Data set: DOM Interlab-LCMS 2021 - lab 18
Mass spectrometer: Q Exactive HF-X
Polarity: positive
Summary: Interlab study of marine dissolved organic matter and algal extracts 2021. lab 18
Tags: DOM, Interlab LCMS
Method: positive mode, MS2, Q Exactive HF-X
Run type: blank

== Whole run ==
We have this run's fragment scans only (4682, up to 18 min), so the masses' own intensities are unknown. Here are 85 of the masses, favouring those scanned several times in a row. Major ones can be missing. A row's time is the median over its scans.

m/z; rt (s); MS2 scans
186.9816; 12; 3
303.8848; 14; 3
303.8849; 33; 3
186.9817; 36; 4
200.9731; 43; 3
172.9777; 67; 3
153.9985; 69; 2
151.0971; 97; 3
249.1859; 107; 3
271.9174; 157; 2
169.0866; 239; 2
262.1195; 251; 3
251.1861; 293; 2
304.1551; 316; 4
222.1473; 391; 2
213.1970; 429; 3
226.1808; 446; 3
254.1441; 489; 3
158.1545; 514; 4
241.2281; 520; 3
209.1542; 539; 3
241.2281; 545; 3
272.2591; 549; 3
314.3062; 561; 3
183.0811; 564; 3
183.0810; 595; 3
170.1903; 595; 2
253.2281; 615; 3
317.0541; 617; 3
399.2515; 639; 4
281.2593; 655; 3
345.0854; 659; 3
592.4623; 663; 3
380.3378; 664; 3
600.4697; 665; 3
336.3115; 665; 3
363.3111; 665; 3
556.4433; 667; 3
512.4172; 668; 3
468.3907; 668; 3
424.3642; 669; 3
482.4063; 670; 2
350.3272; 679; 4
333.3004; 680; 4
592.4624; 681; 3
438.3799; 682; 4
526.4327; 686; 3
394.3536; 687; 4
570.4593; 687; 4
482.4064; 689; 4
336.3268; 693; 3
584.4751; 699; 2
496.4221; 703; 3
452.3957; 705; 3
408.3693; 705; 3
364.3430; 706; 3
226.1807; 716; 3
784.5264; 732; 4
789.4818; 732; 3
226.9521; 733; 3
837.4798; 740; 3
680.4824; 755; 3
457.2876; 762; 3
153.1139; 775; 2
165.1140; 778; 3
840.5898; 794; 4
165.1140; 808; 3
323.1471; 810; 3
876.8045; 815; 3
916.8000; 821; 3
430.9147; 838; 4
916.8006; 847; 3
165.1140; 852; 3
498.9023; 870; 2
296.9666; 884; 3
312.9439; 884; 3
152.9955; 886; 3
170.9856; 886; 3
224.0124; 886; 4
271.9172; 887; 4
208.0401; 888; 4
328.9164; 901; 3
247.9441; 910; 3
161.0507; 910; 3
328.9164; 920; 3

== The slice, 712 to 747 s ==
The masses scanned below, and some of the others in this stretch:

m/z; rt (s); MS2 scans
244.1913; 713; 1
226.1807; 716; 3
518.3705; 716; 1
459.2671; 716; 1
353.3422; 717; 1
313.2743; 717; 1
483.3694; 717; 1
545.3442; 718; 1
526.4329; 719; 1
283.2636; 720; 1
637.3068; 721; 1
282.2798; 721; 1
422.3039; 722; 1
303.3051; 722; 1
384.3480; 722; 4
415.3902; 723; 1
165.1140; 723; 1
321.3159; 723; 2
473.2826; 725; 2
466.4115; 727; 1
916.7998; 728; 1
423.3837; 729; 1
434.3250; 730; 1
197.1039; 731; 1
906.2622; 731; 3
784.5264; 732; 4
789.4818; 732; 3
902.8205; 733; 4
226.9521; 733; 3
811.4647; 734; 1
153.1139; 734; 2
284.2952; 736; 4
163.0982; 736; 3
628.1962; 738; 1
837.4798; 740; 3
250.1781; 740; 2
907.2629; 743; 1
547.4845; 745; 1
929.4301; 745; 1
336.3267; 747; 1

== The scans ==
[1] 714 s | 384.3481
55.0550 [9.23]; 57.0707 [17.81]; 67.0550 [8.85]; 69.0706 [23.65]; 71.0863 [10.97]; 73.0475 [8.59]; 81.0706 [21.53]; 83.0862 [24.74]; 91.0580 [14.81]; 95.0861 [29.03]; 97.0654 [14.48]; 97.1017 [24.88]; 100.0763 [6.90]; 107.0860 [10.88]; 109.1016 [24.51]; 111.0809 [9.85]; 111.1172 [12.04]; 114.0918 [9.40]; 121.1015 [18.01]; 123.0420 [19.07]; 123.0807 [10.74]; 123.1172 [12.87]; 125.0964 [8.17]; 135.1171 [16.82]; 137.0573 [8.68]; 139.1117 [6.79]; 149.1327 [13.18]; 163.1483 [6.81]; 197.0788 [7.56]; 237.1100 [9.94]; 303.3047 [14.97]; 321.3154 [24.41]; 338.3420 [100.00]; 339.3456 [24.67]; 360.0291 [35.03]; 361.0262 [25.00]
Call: Composition C23H46NO3+; not identified further.
Peak formulas, by exact mass: m/z 338.3420 C22H44NO+; m/z 321.3154 C22H41O+; m/z 303.3047 C22H39+; m/z 163.1483 C12H19+; m/z 149.1327 C11H17+; m/z 139.1117 C9H15O+; m/z 135.1171 C10H15+; m/z 125.0964 C8H13O+; m/z 123.1172 C9H15+; m/z 123.0807 C8H11O+; m/z 121.1015 C9H13+; m/z 114.0918 C6H12NO+; m/z 111.1172 C8H15+; m/z 111.0809 C7H11O+; m/z 109.1016 C8H13+; m/z 107.0860 C8H11+; m/z 100.0763 C5H10NO+; m/z 97.1017 C7H13+; m/z 97.0654 C6H9O+; m/z 95.0861 C7H11+; m/z 83.0862 C6H11+; m/z 81.0706 C6H9+; m/z 71.0863 C5H11+; m/z 69.0706 C5H9+; m/z 67.0550 C5H7+; m/z 57.0707 C4H9+; m/z 55.0550 C4H7+

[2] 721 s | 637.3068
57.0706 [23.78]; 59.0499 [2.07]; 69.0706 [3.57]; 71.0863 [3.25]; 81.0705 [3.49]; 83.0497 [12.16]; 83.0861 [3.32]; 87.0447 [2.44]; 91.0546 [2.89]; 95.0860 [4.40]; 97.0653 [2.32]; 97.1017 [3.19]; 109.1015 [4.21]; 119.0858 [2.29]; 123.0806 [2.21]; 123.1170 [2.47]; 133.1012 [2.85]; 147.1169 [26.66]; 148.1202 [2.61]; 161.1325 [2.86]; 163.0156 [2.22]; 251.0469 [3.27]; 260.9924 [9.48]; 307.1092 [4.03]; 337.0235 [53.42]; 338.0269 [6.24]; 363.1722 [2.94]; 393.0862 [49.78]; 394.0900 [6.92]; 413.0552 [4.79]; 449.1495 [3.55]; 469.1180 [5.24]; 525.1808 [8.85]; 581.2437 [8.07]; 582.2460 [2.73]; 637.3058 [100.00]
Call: Neutral losses: C4H8 to 581.2437. Small ions: 161.1325 C12H17+, 147.1169 C11H15+, 133.1012 C10H13+, 109.1015 C8H13+, 97.1017 C7H13+, 95.0860 C7H11+, 91.0546 C7H7+, 83.0861 C6H11+, 83.0497 C5H7O+, 81.0705 C6H9+, 71.0863 C5H11+, 69.0706 C5H9+, 57.0706 C4H9+. No formula scored well. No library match.

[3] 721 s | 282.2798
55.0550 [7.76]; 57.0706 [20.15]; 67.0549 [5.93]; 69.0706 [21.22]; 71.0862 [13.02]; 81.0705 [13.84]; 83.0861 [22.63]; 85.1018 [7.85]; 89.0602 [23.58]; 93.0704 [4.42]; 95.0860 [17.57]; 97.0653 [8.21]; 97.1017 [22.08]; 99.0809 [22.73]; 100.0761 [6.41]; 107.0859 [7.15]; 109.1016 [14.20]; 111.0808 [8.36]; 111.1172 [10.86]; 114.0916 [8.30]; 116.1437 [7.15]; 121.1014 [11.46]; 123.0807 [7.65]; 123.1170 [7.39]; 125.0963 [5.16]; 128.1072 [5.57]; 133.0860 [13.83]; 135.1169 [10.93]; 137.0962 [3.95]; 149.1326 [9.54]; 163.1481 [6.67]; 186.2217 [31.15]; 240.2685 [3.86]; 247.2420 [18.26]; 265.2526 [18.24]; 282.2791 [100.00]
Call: Composition C18H36NO+; not identified further.
Peak formulas, by exact mass: m/z 282.2791 C18H36NO+ (precursor); m/z 265.2526 C18H33O+; m/z 247.2420 C18H31+; m/z 240.2685 C16H34N+; m/z 186.2217 C12H28N+; m/z 149.1326 C11H17+; m/z 137.0962 C9H13O+; m/z 135.1169 C10H15+; m/z 128.1072 C7H14NO+; m/z 125.0963 C8H13O+; m/z 123.1170 C9H15+; m/z 123.0807 C8H11O+; m/z 121.1014 C9H13+; m/z 116.1437 C7H18N+; m/z 114.0916 C6H12NO+; m/z 111.1172 C8H15+; m/z 111.0808 C7H11O+; m/z 109.1016 C8H13+; m/z 107.0859 C8H11+; m/z 100.0761 C5H10NO+; m/z 99.0809 C6H11O+; m/z 97.1017 C7H13+; m/z 97.0653 C6H9O+; m/z 95.0860 C7H11+; m/z 93.0704 C7H9+; m/z 85.1018 C6H13+; m/z 83.0861 C6H11+; m/z 81.0705 C6H9+; m/z 71.0862 C5H11+; m/z 69.0706 C5H9+; m/z 67.0549 C5H7+; m/z 57.0706 C4H9+; m/z 55.0550 C4H7+

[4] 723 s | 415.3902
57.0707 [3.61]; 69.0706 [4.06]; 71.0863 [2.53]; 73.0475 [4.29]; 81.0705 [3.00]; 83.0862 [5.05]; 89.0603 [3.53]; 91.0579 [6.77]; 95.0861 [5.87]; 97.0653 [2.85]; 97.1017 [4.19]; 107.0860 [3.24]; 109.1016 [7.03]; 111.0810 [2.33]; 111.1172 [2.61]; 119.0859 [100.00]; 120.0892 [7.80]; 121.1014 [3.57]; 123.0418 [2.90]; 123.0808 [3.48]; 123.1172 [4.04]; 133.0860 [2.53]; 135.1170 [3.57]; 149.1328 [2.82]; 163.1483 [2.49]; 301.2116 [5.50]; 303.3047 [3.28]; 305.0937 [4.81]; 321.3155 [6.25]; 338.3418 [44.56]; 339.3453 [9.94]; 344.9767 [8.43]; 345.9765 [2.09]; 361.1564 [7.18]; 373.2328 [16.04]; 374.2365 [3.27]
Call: Small ions: 119.0859 C9H11+, 109.1016 C8H13+, 95.0861 C7H11+, 83.0862 C6H11+. Candidate ion formulas, none certain: C24H51N2O3+ 0.45. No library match.

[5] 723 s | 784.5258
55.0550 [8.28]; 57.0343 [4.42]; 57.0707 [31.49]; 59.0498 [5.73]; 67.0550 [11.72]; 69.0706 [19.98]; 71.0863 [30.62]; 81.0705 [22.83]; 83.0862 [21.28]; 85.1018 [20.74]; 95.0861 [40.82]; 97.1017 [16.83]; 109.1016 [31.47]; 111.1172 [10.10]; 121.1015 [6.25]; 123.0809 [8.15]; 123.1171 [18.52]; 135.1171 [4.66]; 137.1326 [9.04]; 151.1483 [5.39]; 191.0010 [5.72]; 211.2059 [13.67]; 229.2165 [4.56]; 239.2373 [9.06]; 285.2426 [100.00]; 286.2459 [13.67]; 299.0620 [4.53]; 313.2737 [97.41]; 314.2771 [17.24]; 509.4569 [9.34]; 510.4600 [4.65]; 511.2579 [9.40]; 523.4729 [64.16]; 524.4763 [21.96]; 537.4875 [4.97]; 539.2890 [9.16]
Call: SQDG 14:0_16:0, C39H74O12S, [M+NH4]+; sulfoquinovosyldiacylglycerol by its class-specific fragments.
Peak formulas, by exact mass: m/z 539.2890 C25H47O10S+; m/z 523.4729 C33H63O4+; m/z 511.2579 C23H43O10S+; m/z 509.4569 C32H61O4+; m/z 313.2737 C19H37O3+; m/z 299.0620 C9H15O11+; m/z 285.2426 C17H33O3+; m/z 239.2373 C16H31O+; m/z 229.2165 C14H29O2+; m/z 211.2059 C14H27O+; m/z 191.0010 C6H7O5S+; m/z 151.1483 C11H19+; m/z 137.1326 C10H17+; m/z 135.1171 C10H15+; m/z 123.1171 C9H15+; m/z 123.0809 C8H11O+; m/z 121.1015 C9H13+; m/z 111.1172 C8H15+; m/z 109.1016 C8H13+; m/z 97.1017 C7H13+; m/z 95.0861 C7H11+; m/z 85.1018 C6H13+; m/z 83.0862 C6H11+; m/z 81.0705 C6H9+; m/z 71.0863 C5H11+; m/z 69.0706 C5H9+; m/z 67.0550 C5H7+; m/z 59.0498 C3H7O+; m/z 57.0707 C4H9+; m/z 57.0343 C3H5O+; m/z 55.0550 C4H7+

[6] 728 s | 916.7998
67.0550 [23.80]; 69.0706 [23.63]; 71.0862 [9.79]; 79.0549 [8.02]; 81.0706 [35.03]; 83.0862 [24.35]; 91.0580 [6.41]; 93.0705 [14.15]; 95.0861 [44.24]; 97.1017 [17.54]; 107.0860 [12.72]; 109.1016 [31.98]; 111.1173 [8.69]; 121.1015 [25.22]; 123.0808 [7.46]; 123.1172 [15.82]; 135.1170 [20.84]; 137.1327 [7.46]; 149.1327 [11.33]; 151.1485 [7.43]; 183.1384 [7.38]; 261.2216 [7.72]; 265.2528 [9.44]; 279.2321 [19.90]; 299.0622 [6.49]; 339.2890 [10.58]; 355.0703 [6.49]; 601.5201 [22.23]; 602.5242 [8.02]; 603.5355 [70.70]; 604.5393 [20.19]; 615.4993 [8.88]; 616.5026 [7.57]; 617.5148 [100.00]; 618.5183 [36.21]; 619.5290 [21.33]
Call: Ion formula probably C57H106NO7+.
Peak formulas, by exact mass: m/z 617.5148 C39H69O5+; m/z 615.4993 C39H67O5+; m/z 603.5355 C39H71O4+; m/z 601.5201 C39H69O4+; m/z 279.2321 C18H31O2+; m/z 265.2528 C18H33O+; m/z 261.2216 C18H29O+; m/z 183.1384 C11H19O2+; m/z 151.1485 C11H19+; m/z 149.1327 C11H17+; m/z 137.1327 C10H17+; m/z 135.1170 C10H15+; m/z 123.1172 C9H15+; m/z 123.0808 C8H11O+; m/z 121.1015 C9H13+; m/z 111.1173 C8H15+; m/z 109.1016 C8H13+; m/z 107.0860 C8H11+; m/z 97.1017 C7H13+; m/z 95.0861 C7H11+; m/z 93.0705 C7H9+; m/z 83.0862 C6H11+; m/z 81.0706 C6H9+; m/z 79.0549 C6H7+; m/z 71.0862 C5H11+; m/z 69.0706 C5H9+; m/z 67.0550 C5H7+

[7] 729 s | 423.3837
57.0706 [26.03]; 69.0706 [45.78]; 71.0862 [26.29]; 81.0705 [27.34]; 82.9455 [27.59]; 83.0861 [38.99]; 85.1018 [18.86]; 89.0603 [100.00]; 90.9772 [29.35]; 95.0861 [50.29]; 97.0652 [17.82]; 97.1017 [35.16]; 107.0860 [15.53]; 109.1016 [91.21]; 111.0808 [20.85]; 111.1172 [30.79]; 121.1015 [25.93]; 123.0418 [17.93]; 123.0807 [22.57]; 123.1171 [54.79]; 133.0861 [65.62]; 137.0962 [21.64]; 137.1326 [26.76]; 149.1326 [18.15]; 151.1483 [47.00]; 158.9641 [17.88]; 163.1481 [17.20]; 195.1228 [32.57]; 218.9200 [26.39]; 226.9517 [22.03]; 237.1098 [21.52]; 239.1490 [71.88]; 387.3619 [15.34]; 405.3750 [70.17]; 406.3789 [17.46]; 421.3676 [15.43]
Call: Ion C27H51O3+, likely [M+H]+ of C27H50O3; structure open.
Peak formulas, by exact mass: m/z 405.3750 C27H49O2+; m/z 163.1481 C12H19+; m/z 151.1483 C11H19+; m/z 149.1326 C11H17+; m/z 137.1326 C10H17+; m/z 137.0962 C9H13O+; m/z 123.1171 C9H15+; m/z 123.0807 C8H11O+; m/z 121.1015 C9H13+; m/z 111.1172 C8H15+; m/z 111.0808 C7H11O+; m/z 109.1016 C8H13+; m/z 107.0860 C8H11+; m/z 97.1017 C7H13+; m/z 97.0652 C6H9O+; m/z 95.0861 C7H11+; m/z 85.1018 C6H13+; m/z 83.0861 C6H11+; m/z 81.0705 C6H9+; m/z 71.0862 C5H11+; m/z 69.0706 C5H9+; m/z 57.0706 C4H9+

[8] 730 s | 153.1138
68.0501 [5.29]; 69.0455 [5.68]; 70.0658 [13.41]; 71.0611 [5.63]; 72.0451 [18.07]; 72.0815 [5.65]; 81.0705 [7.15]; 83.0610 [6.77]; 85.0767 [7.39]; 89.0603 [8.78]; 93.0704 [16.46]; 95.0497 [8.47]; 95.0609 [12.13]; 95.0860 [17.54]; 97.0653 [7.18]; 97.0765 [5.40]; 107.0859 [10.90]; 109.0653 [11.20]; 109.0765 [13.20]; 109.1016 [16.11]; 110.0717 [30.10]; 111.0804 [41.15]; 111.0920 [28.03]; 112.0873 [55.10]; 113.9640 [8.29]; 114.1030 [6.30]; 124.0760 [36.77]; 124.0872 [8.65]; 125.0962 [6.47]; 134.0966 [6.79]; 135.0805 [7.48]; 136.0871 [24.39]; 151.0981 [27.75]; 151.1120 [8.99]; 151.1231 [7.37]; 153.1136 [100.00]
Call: Composition C7H13N4+; not identified further.
Peak formulas, by exact mass: m/z 153.1136 C7H13N4+ (precursor); m/z 136.0871 C7H10N3+; m/z 135.0805 C7H9N3+•; m/z 124.0872 C6H10N3+; m/z 114.1030 C5H12N3+; m/z 112.0873 C5H10N3+; m/z 111.0920 C6H11N2+; m/z 110.0717 C5H8N3+; m/z 109.0765 C6H9N2+; m/z 97.0765 C5H9N2+; m/z 95.0609 C5H7N2+; m/z 85.0767 C4H9N2+; m/z 83.0610 C4H7N2+; m/z 72.0815 C4H10N+; m/z 71.0611 C3H7N2+; m/z 70.0658 C4H8N+; m/z 69.0455 C3H5N2+; m/z 68.0501 C4H6N+

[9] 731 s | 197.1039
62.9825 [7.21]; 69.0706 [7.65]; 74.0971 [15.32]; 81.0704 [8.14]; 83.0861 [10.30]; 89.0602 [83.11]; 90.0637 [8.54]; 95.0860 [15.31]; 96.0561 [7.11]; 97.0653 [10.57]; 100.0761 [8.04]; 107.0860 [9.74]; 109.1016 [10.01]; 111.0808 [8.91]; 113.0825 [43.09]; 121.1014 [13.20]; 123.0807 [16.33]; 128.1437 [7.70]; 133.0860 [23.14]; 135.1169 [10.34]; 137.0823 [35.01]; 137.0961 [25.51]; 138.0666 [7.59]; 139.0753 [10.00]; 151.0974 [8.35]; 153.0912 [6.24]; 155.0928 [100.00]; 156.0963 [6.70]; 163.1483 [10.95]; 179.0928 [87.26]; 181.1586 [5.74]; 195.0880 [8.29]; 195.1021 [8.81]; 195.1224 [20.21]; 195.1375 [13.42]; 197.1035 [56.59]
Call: Ion C8H13N4O2+, likely [M+H]+ of C8H12N4O2; structure open.
Peak formulas, by exact mass: m/z 197.1035 C8H13N4O2+ (precursor); m/z 179.0928 C8H11N4O+; m/z 155.0928 C6H11N4O+; m/z 138.0666 C6H8N3O+; m/z 137.0961 C7H11N3+•; m/z 137.0823 C6H9N4+; m/z 113.0825 C4H9N4+; m/z 100.0761 C5H10NO+; m/z 97.0653 C6H9O+; m/z 96.0561 C4H6N3+; m/z 83.0861 C6H11+; m/z 81.0704 C6H9+; m/z 69.0706 C5H9+

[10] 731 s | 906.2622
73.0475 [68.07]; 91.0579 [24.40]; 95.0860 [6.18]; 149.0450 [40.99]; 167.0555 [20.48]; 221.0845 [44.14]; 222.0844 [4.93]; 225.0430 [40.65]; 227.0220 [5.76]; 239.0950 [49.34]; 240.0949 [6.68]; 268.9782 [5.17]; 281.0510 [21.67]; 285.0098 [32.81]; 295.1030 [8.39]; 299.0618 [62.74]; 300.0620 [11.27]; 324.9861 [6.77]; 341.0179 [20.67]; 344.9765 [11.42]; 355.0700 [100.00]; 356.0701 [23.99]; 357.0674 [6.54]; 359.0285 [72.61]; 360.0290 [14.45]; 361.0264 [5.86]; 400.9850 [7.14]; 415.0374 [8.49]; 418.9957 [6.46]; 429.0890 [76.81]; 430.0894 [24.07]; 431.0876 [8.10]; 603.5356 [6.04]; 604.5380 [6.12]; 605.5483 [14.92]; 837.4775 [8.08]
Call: Small ions: 149.0450 C5H9O5+, 95.0860 C7H11+. No formula scored well. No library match.

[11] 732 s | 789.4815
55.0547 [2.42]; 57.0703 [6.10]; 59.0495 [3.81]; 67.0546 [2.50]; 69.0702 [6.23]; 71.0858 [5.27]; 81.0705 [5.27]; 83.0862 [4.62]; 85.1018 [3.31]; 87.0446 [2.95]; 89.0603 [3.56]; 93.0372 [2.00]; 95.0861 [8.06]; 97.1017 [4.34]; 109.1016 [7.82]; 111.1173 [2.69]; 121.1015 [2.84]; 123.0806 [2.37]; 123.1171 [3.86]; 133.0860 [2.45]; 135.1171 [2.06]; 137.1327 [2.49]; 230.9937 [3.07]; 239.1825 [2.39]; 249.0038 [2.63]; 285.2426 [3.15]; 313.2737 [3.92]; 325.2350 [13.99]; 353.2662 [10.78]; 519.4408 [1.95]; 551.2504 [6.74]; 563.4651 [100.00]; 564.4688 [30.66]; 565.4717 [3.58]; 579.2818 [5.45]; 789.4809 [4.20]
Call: Appears at about the same time as scan 5, and together they fit one molecule, C39H74O12S, as [M+NH4]+ there and [M+Na]+ here. Probably SQDG 30:0, C39H74O12S, as [M+Na]+. This ion alone may not settle the call.
Peak formulas, by exact mass: m/z 789.4809 C39H74NaO12S+ (precursor); m/z 579.2818 C25H48NaO11S+; m/z 551.2504 C23H44NaO11S+; m/z 325.2350 C17H34NaO4+; m/z 109.1016 C8H13+; m/z 97.1017 C7H13+; m/z 95.0861 C7H11+; m/z 83.0862 C6H11+; m/z 81.0705 C6H9+; m/z 71.0858 C5H11+; m/z 69.0702 C5H9+; m/z 57.0703 C4H9+

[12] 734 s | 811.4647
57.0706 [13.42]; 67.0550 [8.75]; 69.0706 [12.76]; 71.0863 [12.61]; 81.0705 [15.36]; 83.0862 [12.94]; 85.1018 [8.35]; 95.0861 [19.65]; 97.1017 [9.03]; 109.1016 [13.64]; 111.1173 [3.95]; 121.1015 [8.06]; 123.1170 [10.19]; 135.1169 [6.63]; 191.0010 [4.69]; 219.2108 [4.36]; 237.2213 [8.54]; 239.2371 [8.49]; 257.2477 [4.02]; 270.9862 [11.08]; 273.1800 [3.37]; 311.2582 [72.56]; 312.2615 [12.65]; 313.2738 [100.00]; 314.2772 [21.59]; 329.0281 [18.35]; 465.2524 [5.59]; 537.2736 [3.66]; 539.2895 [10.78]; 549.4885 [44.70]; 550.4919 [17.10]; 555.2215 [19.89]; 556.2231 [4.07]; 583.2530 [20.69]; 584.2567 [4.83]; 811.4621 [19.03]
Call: Appears at about the same time as scan 5, and together they fit one molecule, C39H74O12S, as [M+NH4]+ there and [M+2Na-H]+ here. Without that clue: Small ions: 135.1169 C10H15+, 123.1170 C9H15+, 121.1015 C9H13+, 109.1016 C8H13+, 97.1017 C7H13+, 95.0861 C7H11+, 85.1018 C6H13+, 83.0862 C6H11+, 81.0705 C6H9+, 71.0863 C5H11+, 69.0706 C5H9+, 67.0550 C5H7+, 57.0706 C4H9+. No formula scored well. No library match.

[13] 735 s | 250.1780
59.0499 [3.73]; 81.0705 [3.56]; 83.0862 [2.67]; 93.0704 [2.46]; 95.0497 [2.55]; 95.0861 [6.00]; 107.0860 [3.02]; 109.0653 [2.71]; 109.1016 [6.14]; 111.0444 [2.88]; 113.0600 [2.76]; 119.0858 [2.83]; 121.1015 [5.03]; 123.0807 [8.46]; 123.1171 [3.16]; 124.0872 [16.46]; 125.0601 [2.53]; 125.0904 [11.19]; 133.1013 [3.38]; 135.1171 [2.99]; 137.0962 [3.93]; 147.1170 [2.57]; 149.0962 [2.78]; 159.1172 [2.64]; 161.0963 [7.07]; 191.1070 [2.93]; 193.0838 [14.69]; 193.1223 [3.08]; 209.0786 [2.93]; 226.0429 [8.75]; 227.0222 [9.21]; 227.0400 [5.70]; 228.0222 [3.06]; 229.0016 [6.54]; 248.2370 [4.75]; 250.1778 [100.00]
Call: Composition C13H25NNaO2+; not identified further. This ion alone may not settle the call.
Peak formulas, by exact mass: m/z 250.1778 C13H25NNaO2+ (precursor); m/z 159.1172 C12H15+; m/z 149.0962 C10H13O+; m/z 147.1170 C11H15+; m/z 137.0962 C9H13O+; m/z 135.1171 C10H15+; m/z 133.1013 C10H13+; m/z 125.0601 C7H9O2+; m/z 123.1171 C9H15+; m/z 123.0807 C8H11O+; m/z 121.1015 C9H13+; m/z 119.0858 C9H11+; m/z 113.0600 C6H9O2+; m/z 111.0444 C6H7O2+; m/z 109.1016 C8H13+; m/z 109.0653 C7H9O+; m/z 107.0860 C8H11+; m/z 95.0861 C7H11+; m/z 95.0497 C6H7O+; m/z 93.0704 C7H9+; m/z 83.0862 C6H11+; m/z 81.0705 C6H9+; m/z 59.0499 C3H7O+

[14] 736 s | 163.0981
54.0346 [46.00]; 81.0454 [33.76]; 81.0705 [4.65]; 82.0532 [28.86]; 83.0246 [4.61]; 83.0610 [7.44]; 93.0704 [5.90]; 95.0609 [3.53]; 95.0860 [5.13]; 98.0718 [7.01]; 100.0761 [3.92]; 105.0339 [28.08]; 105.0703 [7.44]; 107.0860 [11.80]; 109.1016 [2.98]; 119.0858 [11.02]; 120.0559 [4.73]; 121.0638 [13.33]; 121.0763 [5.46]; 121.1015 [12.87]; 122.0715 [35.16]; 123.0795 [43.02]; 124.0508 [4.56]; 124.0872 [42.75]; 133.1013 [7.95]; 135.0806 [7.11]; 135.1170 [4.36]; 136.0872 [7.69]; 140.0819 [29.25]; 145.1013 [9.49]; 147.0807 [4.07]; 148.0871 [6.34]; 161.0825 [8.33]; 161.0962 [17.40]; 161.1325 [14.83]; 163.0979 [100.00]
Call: Composition C8H11N4+; not identified further.
Peak formulas, by exact mass: m/z 163.0979 C8H11N4+ (precursor); m/z 136.0872 C7H10N3+; m/z 135.0806 C7H9N3+•; m/z 124.0872 C6H10N3+; m/z 123.0795 C6H9N3+•; m/z 122.0715 C6H8N3+; m/z 121.0763 C7H9N2+; m/z 121.0638 C6H7N3+•; m/z 120.0559 C6H6N3+; m/z 98.0718 C4H8N3+; m/z 95.0609 C5H7N2+; m/z 83.0610 C4H7N2+; m/z 81.0705 C6H9+; m/z 81.0454 C4H5N2+; m/z 54.0346 C3H4N+

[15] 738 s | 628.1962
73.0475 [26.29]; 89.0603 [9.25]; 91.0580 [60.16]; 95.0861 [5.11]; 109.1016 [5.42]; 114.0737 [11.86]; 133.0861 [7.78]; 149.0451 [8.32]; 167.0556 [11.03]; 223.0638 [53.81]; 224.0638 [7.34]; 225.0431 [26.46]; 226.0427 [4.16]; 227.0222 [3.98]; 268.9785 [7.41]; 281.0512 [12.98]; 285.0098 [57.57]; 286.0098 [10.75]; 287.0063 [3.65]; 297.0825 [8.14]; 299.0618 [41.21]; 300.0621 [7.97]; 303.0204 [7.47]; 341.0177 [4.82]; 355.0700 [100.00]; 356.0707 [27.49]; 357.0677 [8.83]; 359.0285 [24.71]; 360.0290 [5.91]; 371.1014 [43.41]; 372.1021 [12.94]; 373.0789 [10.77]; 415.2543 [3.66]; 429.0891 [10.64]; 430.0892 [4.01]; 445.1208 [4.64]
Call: Small ions: 149.0451 C5H9O5+, 133.0861 C6H13O3+, 109.1016 C8H13+, 95.0861 C7H11+, 89.0603 C4H9O2+. No formula scored well. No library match.

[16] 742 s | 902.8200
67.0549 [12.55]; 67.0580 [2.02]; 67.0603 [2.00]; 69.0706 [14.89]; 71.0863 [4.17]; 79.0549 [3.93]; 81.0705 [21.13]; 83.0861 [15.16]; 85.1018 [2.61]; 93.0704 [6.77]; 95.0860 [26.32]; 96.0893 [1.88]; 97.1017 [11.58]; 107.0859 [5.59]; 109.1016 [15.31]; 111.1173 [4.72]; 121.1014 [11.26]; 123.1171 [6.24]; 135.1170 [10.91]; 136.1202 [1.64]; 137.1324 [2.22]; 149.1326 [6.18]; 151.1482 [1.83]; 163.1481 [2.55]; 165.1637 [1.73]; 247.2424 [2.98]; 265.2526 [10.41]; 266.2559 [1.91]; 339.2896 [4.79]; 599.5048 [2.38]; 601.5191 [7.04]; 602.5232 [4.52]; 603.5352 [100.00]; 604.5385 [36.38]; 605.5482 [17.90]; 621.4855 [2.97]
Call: Lipid: TG 54:3 (C57H104O6, [M+NH4]+). Sum composition; the individual chains are not resolved.
Peak formulas, by exact mass: m/z 603.5352 C39H71O4+; m/z 601.5191 C39H69O4+; m/z 339.2896 C21H39O3+; m/z 149.1326 C11H17+; m/z 135.1170 C10H15+; m/z 123.1171 C9H15+; m/z 121.1014 C9H13+; m/z 111.1173 C8H15+; m/z 109.1016 C8H13+; m/z 107.0859 C8H11+; m/z 97.1017 C7H13+; m/z 95.0860 C7H11+; m/z 93.0704 C7H9+; m/z 83.0861 C6H11+; m/z 81.0705 C6H9+; m/z 71.0863 C5H11+; m/z 69.0706 C5H9+; m/z 67.0549 C5H7+

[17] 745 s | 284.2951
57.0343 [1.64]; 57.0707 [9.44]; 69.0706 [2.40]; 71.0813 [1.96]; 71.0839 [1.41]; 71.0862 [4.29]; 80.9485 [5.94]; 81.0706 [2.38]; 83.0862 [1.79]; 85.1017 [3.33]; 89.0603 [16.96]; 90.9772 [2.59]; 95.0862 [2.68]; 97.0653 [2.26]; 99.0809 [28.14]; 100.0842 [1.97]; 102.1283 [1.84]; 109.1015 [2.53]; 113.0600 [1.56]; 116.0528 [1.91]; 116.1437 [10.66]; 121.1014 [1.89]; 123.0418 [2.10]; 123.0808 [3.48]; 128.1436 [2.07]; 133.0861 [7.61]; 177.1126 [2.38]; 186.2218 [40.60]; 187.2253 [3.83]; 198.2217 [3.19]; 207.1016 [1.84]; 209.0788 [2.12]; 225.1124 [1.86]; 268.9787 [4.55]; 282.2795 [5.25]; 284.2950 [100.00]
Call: Ion C18H38NO+, likely [M+H]+ of C18H37NO; structure open.
Peak formulas, by exact mass: m/z 284.2950 C18H38NO+ (precursor); m/z 198.2217 C13H28N+; m/z 186.2218 C12H28N+; m/z 128.1436 C8H18N+; m/z 121.1014 C9H13+; m/z 116.1437 C7H18N+; m/z 109.1015 C8H13+; m/z 102.1283 C6H16N+; m/z 99.0809 C6H11O+; m/z 97.0653 C6H9O+; m/z 95.0862 C7H11+; m/z 85.1017 C6H13+; m/z 83.0862 C6H11+; m/z 81.0706 C6H9+; m/z 71.0862 C5H11+; m/z 69.0706 C5H9+; m/z 57.0707 C4H9+; m/z 57.0343 C3H5O+

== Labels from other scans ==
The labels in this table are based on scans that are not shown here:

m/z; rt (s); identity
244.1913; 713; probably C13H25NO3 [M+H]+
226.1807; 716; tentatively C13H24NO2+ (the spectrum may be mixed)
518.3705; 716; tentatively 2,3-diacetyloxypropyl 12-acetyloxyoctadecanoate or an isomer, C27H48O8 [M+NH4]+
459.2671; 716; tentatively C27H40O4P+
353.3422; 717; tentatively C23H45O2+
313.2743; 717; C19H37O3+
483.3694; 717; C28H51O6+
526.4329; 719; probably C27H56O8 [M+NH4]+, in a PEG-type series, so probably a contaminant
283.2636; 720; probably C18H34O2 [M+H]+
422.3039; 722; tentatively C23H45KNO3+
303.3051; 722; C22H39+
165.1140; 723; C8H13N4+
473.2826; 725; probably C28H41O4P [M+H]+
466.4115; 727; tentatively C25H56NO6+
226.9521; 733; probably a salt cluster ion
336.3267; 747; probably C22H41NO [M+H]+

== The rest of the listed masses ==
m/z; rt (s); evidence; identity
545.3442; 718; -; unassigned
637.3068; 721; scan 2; unassigned
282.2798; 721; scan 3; C18H36NO+
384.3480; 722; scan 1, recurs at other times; C23H46NO3+ (perhaps background, or a peak's tail)
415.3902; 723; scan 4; unassigned
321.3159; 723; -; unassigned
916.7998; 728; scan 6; tentatively C57H106NO7+
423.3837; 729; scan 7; probably C27H50O3 [M+H]+
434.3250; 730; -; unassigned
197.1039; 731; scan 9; probably C8H12N4O2 [M+H]+
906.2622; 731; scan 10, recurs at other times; unassigned (perhaps background, or a peak's tail)
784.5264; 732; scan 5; SQDG 14:0_16:0, C39H74O12S [M+NH4]+
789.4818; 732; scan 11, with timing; probably [M+Na]+ of the molecule that gives 784.5264 (SQDG 14:0_16:0)
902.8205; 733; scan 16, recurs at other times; TG 54:3, C57H104O6 [M+NH4]+ (perhaps background, or a peak's tail)
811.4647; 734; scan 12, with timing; probably [M+2Na-H]+ of the molecule that gives 784.5264 (SQDG 14:0_16:0)
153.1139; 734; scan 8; C7H13N4+
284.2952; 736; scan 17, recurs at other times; probably C18H37NO [M+H]+ (perhaps background, or a peak's tail)
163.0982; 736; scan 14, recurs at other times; C8H11N4+ (perhaps background, or a peak's tail)
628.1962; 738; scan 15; unassigned
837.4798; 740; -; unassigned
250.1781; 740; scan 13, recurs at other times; probably C13H25NNaO2+ (perhaps background, or a peak's tail)
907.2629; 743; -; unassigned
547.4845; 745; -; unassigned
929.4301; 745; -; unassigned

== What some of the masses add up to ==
- At 732 s, 3 masses probably come from one molecule, SQDG 14:0_16:0 (C39H74O12S): 784.5264 [M+NH4]+, 789.4818 [M+Na]+ and 811.4647 [M+2Na-H]+.